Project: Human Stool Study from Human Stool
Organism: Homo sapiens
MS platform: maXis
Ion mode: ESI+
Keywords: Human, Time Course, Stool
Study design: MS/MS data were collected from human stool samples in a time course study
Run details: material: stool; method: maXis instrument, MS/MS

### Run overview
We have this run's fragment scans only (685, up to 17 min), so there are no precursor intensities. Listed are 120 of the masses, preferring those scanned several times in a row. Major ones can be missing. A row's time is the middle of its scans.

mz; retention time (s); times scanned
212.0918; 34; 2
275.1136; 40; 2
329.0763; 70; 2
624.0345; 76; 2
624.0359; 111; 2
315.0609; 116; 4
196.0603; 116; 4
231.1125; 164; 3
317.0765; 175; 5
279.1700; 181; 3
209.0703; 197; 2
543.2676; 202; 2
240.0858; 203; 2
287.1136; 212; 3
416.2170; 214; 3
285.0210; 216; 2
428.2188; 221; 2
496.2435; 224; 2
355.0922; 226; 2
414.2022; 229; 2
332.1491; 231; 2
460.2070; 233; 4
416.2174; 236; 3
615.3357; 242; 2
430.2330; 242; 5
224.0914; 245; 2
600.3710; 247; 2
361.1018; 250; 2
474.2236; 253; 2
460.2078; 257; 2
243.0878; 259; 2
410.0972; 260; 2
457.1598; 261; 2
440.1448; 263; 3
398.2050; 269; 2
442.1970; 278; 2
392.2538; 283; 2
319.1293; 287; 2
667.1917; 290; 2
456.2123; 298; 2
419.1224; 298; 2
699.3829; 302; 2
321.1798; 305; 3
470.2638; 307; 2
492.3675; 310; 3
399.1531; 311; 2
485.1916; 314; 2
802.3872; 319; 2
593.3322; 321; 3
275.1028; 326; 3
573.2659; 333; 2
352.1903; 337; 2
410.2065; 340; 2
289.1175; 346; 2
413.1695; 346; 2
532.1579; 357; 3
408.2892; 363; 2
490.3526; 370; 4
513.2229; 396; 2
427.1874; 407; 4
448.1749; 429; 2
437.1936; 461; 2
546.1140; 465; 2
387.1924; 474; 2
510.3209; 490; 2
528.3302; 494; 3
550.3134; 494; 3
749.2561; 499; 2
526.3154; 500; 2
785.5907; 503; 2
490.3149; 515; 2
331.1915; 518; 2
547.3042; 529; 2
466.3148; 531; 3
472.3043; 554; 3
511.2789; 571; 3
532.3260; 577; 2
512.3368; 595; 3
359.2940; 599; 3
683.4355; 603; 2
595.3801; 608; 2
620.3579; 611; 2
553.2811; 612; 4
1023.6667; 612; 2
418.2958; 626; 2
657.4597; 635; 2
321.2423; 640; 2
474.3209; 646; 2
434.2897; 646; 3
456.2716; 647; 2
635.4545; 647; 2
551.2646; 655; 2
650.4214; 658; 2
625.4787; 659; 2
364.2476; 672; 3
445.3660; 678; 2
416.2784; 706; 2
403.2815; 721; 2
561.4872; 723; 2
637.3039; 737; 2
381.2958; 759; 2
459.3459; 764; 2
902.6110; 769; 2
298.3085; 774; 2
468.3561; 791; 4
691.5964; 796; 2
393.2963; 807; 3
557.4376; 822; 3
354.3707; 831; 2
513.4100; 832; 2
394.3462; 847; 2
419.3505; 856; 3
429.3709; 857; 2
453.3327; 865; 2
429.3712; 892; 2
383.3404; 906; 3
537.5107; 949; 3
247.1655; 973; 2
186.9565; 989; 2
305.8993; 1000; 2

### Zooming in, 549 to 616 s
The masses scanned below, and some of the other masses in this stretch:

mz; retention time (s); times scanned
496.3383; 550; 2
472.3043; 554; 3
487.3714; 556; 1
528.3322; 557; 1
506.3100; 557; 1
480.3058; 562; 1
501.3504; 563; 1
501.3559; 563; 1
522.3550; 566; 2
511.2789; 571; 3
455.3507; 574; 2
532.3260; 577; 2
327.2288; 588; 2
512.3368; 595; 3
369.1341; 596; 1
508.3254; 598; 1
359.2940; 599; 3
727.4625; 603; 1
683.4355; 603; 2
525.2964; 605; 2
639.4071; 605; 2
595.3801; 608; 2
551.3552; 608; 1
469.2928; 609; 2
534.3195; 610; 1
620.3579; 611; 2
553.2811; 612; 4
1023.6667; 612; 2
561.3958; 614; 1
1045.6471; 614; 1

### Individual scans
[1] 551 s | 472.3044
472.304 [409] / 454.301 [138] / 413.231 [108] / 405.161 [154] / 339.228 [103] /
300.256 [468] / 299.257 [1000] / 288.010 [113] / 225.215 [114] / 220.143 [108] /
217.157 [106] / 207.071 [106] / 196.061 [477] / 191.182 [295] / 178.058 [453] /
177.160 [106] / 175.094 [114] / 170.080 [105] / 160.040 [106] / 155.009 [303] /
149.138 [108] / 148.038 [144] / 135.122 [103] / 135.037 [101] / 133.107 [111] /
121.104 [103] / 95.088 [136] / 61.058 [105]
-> Ion formula probably C28H42NO5+. This scan alone may not settle the call.

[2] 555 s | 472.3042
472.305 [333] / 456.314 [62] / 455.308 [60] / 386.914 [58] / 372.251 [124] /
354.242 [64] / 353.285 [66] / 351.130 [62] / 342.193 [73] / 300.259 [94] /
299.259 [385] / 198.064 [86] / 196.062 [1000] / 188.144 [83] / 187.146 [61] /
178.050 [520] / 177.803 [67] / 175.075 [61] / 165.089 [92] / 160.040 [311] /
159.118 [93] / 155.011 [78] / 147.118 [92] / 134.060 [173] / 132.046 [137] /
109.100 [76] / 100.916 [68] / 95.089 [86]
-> Ion formula probably C28H42NO5+.
Peak formulas, by exact mass:
109.100 C8H13+
132.046 C8H6NO+
134.060 C8H8NO+
147.118 C11H15+
159.118 C12H15+
160.040 C9H6NO2+
175.075 C11H11O2+
178.050 C9H8NO3+
187.146 C14H19+
188.144 C13H18N+
196.062 C9H10NO4+
299.259 C18H35O3+ (loss of C10H7NO2)
353.285 C25H37O+ (loss of C3H5NO4)
354.242 C23H32NO2+ (loss of C5H10O3)
372.251 C23H34NO3+ (loss of C5H8O2)
472.305 C28H42NO5+ (precursor)

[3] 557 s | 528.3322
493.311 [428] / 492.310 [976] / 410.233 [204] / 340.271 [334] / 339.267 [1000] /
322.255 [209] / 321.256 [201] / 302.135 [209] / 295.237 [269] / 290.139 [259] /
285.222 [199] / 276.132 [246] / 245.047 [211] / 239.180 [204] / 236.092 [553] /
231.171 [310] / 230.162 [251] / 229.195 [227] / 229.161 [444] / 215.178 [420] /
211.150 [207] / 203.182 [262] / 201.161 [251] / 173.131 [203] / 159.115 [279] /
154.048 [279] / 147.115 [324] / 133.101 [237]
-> Ion formula probably C28H50NO6S+. Class: Steroids and steroid derivatives.
Peak formulas, by exact mass:
133.101 C10H13+
147.115 C11H15+
159.115 C12H15+
173.131 C13H17+
203.182 C12H27S+
215.178 C16H23+
229.195 C17H25+
236.092 C12H14NO4+
239.180 C18H23+
290.139 C16H20NO4+
322.255 C20H36NS+
410.233 C22H36NO4S+ (loss of C6H14O2)
492.310 C28H46NO4S+ (loss of 2 H2O)

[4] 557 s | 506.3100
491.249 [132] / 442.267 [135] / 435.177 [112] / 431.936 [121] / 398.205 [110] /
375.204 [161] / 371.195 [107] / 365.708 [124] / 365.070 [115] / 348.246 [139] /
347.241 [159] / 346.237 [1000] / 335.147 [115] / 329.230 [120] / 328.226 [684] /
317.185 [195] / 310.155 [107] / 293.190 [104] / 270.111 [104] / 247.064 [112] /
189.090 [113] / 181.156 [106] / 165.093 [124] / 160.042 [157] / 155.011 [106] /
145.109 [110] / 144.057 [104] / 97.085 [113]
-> Ion formula probably C28H44NO7+. This scan alone may not settle the call.
Peak formulas, by exact mass:
165.093 C10H13O2+
189.090 C12H13O2+
270.111 C16H16NO3+
328.226 C21H30NO2+ (loss of C7H14O5)
335.147 C18H23O6+ (loss of C10H21NO)
346.237 C21H32NO3+ (loss of C7H12O4)

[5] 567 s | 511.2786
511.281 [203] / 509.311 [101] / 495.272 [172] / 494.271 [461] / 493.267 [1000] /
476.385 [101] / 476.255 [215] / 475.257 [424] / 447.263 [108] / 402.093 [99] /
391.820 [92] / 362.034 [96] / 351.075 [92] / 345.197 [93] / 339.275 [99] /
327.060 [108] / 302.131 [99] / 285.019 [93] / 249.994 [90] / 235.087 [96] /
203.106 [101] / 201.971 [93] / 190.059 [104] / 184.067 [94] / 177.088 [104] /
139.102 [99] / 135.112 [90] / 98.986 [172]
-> Likely formula C29H38N2O6 ([M+H]+, ion C29H39N2O6+). This scan alone may not settle the call.
Possible structures for C29H38N2O6 [M+H]+ (probability):
Maltophilin, CCC1CC2CC3C4CC=CC(=O)NCCC(O)C5NC(=O)C(=C(O)C=CC4CC(=O)C3C2C1C)C5=O (0.22)
something else (0.78)
Peak formulas, by exact mass:
135.112 C5H15N2O2+
177.088 C6H13N2O4+
203.106 C13H15O2+
235.087 C15H11N2O+
327.060 C16H11N2O6+ (loss of C13H28)
345.197 C23H25N2O+ (loss of C6H14O5)
447.263 C28H35N2O3+ (loss of CH2O2 + H2O)
475.257 C29H35N2O4+ (loss of 2 H2O)
493.267 C29H37N2O5+ (loss of H2O)
511.281 C29H39N2O6+ (precursor)

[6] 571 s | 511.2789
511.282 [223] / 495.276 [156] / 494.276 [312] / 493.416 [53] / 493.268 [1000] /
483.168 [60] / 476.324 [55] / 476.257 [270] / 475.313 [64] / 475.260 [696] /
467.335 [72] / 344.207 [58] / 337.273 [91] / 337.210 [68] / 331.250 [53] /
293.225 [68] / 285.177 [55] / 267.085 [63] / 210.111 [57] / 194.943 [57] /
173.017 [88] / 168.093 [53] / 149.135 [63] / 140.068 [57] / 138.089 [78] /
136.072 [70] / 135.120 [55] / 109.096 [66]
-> Likely formula C29H38N2O6 ([M+H]+, ion C29H39N2O6+).
Possible structures for C29H38N2O6 [M+H]+ (probability):
Maltophilin, CCC1CC2CC3C4CC=CC(=O)NCCC(O)C5NC(=O)C(=C(O)C=CC4CC(=O)C3C2C1C)C5=O (0.38)
something else (0.62)
Peak formulas, by exact mass:
210.111 C11H16NO3+
267.085 C13H15O6+
337.210 C18H29N2O4+ (loss of C11H10O2)
344.207 C17H30NO6+ (loss of C12H9N)
475.260 C29H35N2O4+ (loss of 2 H2O)
493.268 C29H37N2O5+ (loss of H2O)
511.282 C29H39N2O6+ (precursor)

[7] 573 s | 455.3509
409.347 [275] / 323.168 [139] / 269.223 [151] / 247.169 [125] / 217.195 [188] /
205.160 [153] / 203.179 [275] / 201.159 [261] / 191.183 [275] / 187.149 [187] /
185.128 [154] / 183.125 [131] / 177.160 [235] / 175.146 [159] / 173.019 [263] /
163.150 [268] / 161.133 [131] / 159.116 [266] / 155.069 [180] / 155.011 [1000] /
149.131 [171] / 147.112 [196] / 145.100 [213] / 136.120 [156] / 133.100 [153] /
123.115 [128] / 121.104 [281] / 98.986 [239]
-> Ion formula probably C30H47O3+. Some main peaks are unassigned, so the spectrum may be mixed.

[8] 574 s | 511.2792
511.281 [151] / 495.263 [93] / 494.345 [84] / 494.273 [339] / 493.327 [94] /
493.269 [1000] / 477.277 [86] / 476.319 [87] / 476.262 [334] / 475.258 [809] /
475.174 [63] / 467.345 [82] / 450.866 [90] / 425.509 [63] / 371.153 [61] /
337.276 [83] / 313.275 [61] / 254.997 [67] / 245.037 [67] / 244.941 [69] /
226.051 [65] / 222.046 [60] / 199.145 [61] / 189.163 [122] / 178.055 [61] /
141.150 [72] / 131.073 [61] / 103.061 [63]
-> Likely formula C29H38N2O6 ([M+H]+, ion C29H39N2O6+).
Possible structures for C29H38N2O6 [M+H]+ (probability):
Maltophilin, CCC1CC2CC3C4CC=CC(=O)NCCC(O)C5NC(=O)C(=C(O)C=CC4CC(=O)C3C2C1C)C5=O (0.38)
something else (0.62)
Peak formulas, by exact mass:
189.163 C14H21+
199.145 C10H19N2O2+
226.051 C13H8NO3+
371.153 C21H23O6+ (loss of C8H16N2)
475.258 C29H35N2O4+ (loss of 2 H2O)
493.269 C29H37N2O5+ (loss of H2O)
511.281 C29H39N2O6+ (precursor)

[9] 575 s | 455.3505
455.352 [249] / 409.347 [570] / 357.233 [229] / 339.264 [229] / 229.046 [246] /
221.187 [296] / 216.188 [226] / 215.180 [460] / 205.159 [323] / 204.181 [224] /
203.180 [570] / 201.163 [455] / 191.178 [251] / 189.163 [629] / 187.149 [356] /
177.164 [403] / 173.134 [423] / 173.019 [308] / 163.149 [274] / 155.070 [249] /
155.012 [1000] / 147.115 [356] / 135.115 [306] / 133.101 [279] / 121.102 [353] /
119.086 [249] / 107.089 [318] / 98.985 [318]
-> Ion formula C30H47O3+; adduct and structure open. Class: Prenol lipids.
Peak formulas, by exact mass:
119.086 C9H11+
121.102 C9H13+
133.101 C10H13+
135.115 C10H15+
155.070 C8H11O3+
163.149 C12H19+
173.134 C13H17+
177.164 C13H21+
187.149 C14H19+
189.163 C14H21+
191.178 C14H23+
201.163 C15H21+
203.180 C15H23+
205.159 C14H21O+
215.180 C16H23+
409.347 C29H45O+ (loss of CH2O2)
455.352 C30H47O3+ (precursor)

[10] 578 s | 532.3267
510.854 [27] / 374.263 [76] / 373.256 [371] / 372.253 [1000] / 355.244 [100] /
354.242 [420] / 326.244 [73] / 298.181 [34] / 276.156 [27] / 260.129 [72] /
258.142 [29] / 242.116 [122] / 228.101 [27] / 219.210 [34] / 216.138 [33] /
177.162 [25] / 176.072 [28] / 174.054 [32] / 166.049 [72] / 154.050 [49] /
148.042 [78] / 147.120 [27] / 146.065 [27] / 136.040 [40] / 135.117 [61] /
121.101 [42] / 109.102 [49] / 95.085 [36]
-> Tentative formulas, best first: C30H46NO7+, score 0.28; C27H50NO7S+, score 0.12. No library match.

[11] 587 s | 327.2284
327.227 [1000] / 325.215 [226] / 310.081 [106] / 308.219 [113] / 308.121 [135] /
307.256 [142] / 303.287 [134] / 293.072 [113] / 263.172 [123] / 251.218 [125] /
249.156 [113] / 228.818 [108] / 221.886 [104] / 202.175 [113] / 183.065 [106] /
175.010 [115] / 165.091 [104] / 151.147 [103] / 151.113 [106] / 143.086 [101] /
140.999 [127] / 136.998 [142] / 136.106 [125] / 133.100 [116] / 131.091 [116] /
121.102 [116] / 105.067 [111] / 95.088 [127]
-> Ion formula probably C20H32NaO2+. This scan alone may not settle the call. Some main peaks are unassigned, so the spectrum may be mixed.

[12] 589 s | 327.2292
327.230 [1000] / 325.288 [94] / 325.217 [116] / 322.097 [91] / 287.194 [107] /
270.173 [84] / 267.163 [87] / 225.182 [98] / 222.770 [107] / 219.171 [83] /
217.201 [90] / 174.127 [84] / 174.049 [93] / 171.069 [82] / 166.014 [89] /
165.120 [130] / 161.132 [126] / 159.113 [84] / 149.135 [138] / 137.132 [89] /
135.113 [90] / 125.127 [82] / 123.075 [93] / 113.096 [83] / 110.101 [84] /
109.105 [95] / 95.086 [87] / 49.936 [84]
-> Ion formula probably C22H31O2+. This scan alone may not settle the call.

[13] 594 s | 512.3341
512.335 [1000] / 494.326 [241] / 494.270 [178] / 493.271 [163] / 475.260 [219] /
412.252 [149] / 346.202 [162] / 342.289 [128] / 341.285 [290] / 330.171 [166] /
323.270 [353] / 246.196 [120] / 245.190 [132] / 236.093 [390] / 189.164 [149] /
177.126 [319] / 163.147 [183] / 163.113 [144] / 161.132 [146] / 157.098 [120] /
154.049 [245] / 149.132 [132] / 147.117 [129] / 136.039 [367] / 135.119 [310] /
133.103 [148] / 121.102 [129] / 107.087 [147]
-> Likely formula C31H45NO5 ([M+H]+, ion C31H46NO5+). Class: Steroids and steroid derivatives. This scan alone may not settle the call.
Possible structures for C31H45NO5 [M+H]+ (probability):
CC(CCC(=O)Nc1ccc(O)c(C(=O)O)c1)C1CCC2C3CCC4CC(O)CCC4(C)C3CCC12C (in silico) (0.18)
CC(CCC(=O)Nc1ccc(O)c(C(=O)O)c1)C1CCC2C3C(O)CC4CCCCC4(C)C3CCC12C (0.04)
something else (0.78)
Peak formulas, by exact mass:
107.087 C8H11+
121.102 C9H13+
133.103 C10H13+
136.039 C7H6NO2+
147.117 C11H15+
149.132 C11H17+
154.049 C7H8NO3+
161.132 C12H17+
163.113 C11H15O+
163.147 C12H19+
177.126 C12H17O+
189.164 C14H21+
236.093 C12H14NO4+
245.190 C17H25O+
323.270 C24H35+ (loss of C7H11NO5)
330.171 C19H24NO4+ (loss of C12H22O)
341.285 C24H37O+ (loss of C7H9NO4)
346.202 C20H28NO4+ (loss of C11H18O)
412.252 C25H34NO4+ (loss of C6H12O)
494.326 C31H44NO4+ (loss of H2O)
512.335 C31H46NO5+ (precursor)

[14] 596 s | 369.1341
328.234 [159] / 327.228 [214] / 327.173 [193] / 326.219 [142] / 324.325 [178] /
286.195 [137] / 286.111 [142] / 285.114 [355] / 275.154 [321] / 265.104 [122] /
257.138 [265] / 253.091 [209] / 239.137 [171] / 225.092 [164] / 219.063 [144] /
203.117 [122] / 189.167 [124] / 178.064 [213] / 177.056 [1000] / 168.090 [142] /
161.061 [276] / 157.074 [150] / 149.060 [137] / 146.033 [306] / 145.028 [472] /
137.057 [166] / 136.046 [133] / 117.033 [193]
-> Likely formula C21H20O6 ([M+H]+, ion C21H21O6+). Some main peaks are unassigned, so the spectrum may be mixed.

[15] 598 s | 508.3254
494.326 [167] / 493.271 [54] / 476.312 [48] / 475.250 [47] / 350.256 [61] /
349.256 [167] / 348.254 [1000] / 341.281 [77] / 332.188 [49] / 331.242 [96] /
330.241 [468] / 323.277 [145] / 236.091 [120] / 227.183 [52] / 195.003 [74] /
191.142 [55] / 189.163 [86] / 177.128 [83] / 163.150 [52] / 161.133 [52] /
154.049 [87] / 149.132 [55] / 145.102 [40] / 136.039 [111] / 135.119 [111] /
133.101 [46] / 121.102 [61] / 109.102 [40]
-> Tentative formulas, best first: C28H46NO7+, score 0.61. If C28H46NO7+: fragments: 348.254 C21H34NO3+, 341.281 C24H37O+, 332.188 C19H26NO4+, 330.241 C21H32NO2+, 323.277 C24H35+, 236.091 C12H14NO4+, 191.142 C13H19O+, 189.163 C14H21+, 177.128 C12H17O+, 163.150 C12H19+, 161.133 C12H17+, 154.049 C7H8NO3+, 149.132 C11H17+, 145.102 C11H13+, 136.039 C7H6NO2+, 133.101 C10H13+, 121.102 C9H13+, 109.102 C8H13+. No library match.

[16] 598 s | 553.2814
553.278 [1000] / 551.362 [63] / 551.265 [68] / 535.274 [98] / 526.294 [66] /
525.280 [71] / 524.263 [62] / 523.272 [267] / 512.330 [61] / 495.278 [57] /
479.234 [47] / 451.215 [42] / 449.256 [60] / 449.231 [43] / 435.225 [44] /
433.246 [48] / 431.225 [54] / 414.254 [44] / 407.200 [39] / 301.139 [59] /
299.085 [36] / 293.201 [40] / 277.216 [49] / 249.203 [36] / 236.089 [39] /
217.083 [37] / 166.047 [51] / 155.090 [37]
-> Mass differences fit H2O to 535.274, CH2O to 523.272. Tentative formulas, best first: C33H37N4O4+, score 0.14. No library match.

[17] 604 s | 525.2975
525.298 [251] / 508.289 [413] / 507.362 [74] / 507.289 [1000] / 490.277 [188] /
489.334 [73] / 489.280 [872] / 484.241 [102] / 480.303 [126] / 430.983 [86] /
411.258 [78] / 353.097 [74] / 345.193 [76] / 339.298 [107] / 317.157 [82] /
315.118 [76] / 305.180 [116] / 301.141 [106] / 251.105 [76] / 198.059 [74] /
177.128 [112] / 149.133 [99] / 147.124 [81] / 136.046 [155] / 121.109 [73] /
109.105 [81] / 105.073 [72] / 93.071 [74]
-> Ion formula probably C30H41N2O6+. This scan alone may not settle the call.
Peak formulas, by exact mass:
93.071 C7H9+
149.133 C11H17+
177.128 C12H17O+
317.157 C22H21O2+
489.280 C30H37N2O4+ (loss of 2 H2O)
507.289 C30H39N2O5+ (loss of H2O)
525.298 C30H41N2O6+ (precursor)

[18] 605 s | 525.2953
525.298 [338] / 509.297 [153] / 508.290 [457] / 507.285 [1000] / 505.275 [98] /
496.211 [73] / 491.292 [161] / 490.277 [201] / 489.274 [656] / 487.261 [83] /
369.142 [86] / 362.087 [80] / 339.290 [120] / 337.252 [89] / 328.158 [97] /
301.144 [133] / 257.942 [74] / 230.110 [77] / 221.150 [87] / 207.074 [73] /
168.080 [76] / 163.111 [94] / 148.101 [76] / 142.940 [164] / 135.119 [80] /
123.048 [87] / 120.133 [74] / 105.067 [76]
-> Ion formula probably C30H41N2O6+. This scan alone may not settle the call.
Peak formulas, by exact mass:
105.067 C3H9N2O2+
163.111 C11H15O+
168.080 C12H10N+
221.150 C9H21N2O4+
301.144 C18H21O4+
328.158 C19H22NO4+ (loss of C11H19NO2)
369.142 C20H21N2O5+ (loss of C10H20O)
489.274 C30H37N2O4+ (loss of 2 H2O)
507.285 C30H39N2O5+ (loss of H2O)
525.298 C30H41N2O6+ (precursor)

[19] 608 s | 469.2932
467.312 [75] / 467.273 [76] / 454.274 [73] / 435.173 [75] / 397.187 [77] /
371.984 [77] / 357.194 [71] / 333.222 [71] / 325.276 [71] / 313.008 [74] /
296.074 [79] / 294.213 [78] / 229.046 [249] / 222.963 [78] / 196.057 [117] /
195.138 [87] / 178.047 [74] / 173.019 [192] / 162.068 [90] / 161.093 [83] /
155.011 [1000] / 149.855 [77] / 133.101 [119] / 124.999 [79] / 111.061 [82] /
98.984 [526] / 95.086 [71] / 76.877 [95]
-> A weak lead: LPG O-16:1, C22H45O8P, [M+H]+.
Peak formulas, by exact mass:
95.086 C7H11+
98.984 H4O4P+
124.999 C2H6O4P+
133.101 C10H13+
155.011 C3H8O5P+
173.019 C3H10O6P+
195.138 C12H19O2+
229.046 C6H14O7P+
325.276 C20H37O3+
333.222 C17H34O4P+ (loss of C5H12O4)

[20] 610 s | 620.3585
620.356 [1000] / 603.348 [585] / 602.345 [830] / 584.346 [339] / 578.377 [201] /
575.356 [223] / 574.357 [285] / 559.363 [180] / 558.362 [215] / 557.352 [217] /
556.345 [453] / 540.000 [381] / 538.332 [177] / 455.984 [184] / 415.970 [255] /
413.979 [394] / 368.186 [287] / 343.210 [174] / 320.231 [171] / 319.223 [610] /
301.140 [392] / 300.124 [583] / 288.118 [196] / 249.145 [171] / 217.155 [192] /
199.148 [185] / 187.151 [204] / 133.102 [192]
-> Mass differences fit H2O to 602.345, CH2O2 to 574.357, CH2O2 + H2O to 556.345. Tentative formulas, best first: C30H55NO10P+, score 0.87. If right, neutral C30H54NO10P, [M+H]+. If C30H55NO10P+: assigned ions: 602.345 C30H53NO9P+, 368.186 C15H31NO7P+, 343.210 C18H31O6+, 319.223 C20H31O3+, 301.140 C11H26O7P+, 199.148 C15H19+, 133.102 C10H13+. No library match.

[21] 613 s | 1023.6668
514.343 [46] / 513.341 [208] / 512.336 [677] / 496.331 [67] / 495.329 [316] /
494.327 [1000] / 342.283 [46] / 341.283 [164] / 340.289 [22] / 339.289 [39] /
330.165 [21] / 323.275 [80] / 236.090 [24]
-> Ion formula probably C62H91N2O10+. Class: Steroids and steroid derivatives.
Peak formulas, by exact mass:
323.275 C24H35+
342.283 C23H36NO+

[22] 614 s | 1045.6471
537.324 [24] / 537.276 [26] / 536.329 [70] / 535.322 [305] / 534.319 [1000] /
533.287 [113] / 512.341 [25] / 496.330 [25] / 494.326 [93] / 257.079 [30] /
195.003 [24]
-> Ion formula probably C62H90N2NaO10+. This ion alone may not settle the call. Some main peaks are unassigned, so the spectrum may be mixed.

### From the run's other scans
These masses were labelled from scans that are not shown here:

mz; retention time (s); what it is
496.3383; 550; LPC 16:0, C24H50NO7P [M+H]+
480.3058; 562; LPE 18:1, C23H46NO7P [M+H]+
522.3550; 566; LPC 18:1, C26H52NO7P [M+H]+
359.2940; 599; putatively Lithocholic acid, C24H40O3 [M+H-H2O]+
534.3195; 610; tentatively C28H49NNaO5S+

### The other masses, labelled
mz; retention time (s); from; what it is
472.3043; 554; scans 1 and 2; tentatively C28H42NO5+
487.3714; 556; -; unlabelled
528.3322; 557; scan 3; tentatively C28H50NO6S+
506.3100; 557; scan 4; tentatively C28H44NO7+
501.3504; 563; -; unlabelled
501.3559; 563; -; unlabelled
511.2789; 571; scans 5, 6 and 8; probably C29H38N2O6 [M+H]+
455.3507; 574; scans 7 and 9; tentatively C30H47O3+ (the spectrum may be mixed)
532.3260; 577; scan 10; unlabelled
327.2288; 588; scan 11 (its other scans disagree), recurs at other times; tentatively C20H32NaO2+ (the spectrum may be mixed) (perhaps background, or a peak's tail)
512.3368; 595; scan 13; probably C31H45NO5 [M+H]+
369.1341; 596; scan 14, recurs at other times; probably C21H20O6 [M+H]+ (the spectrum may be mixed) (perhaps background, or a peak's tail)
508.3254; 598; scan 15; unlabelled
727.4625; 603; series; likely an ethoxylated polymer, one of a series with steps of C2H4O
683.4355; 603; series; likely an ethoxylated polymer, one of a series with steps of C2H4O
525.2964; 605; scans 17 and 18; tentatively C30H41N2O6+
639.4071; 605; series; likely an ethoxylated polymer, one of a series with steps of C2H4O
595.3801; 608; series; likely an ethoxylated polymer, one of a series with steps of C2H4O
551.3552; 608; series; likely an ethoxylated polymer, one of a series with steps of C2H4O
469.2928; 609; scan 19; tentatively LPG O-16:1, C22H45O8P [M+H]+
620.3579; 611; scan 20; unlabelled
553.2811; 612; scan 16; unlabelled
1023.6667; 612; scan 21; tentatively C62H91N2O10+
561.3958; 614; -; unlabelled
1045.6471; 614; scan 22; tentatively C62H90N2NaO10+ (the spectrum may be mixed)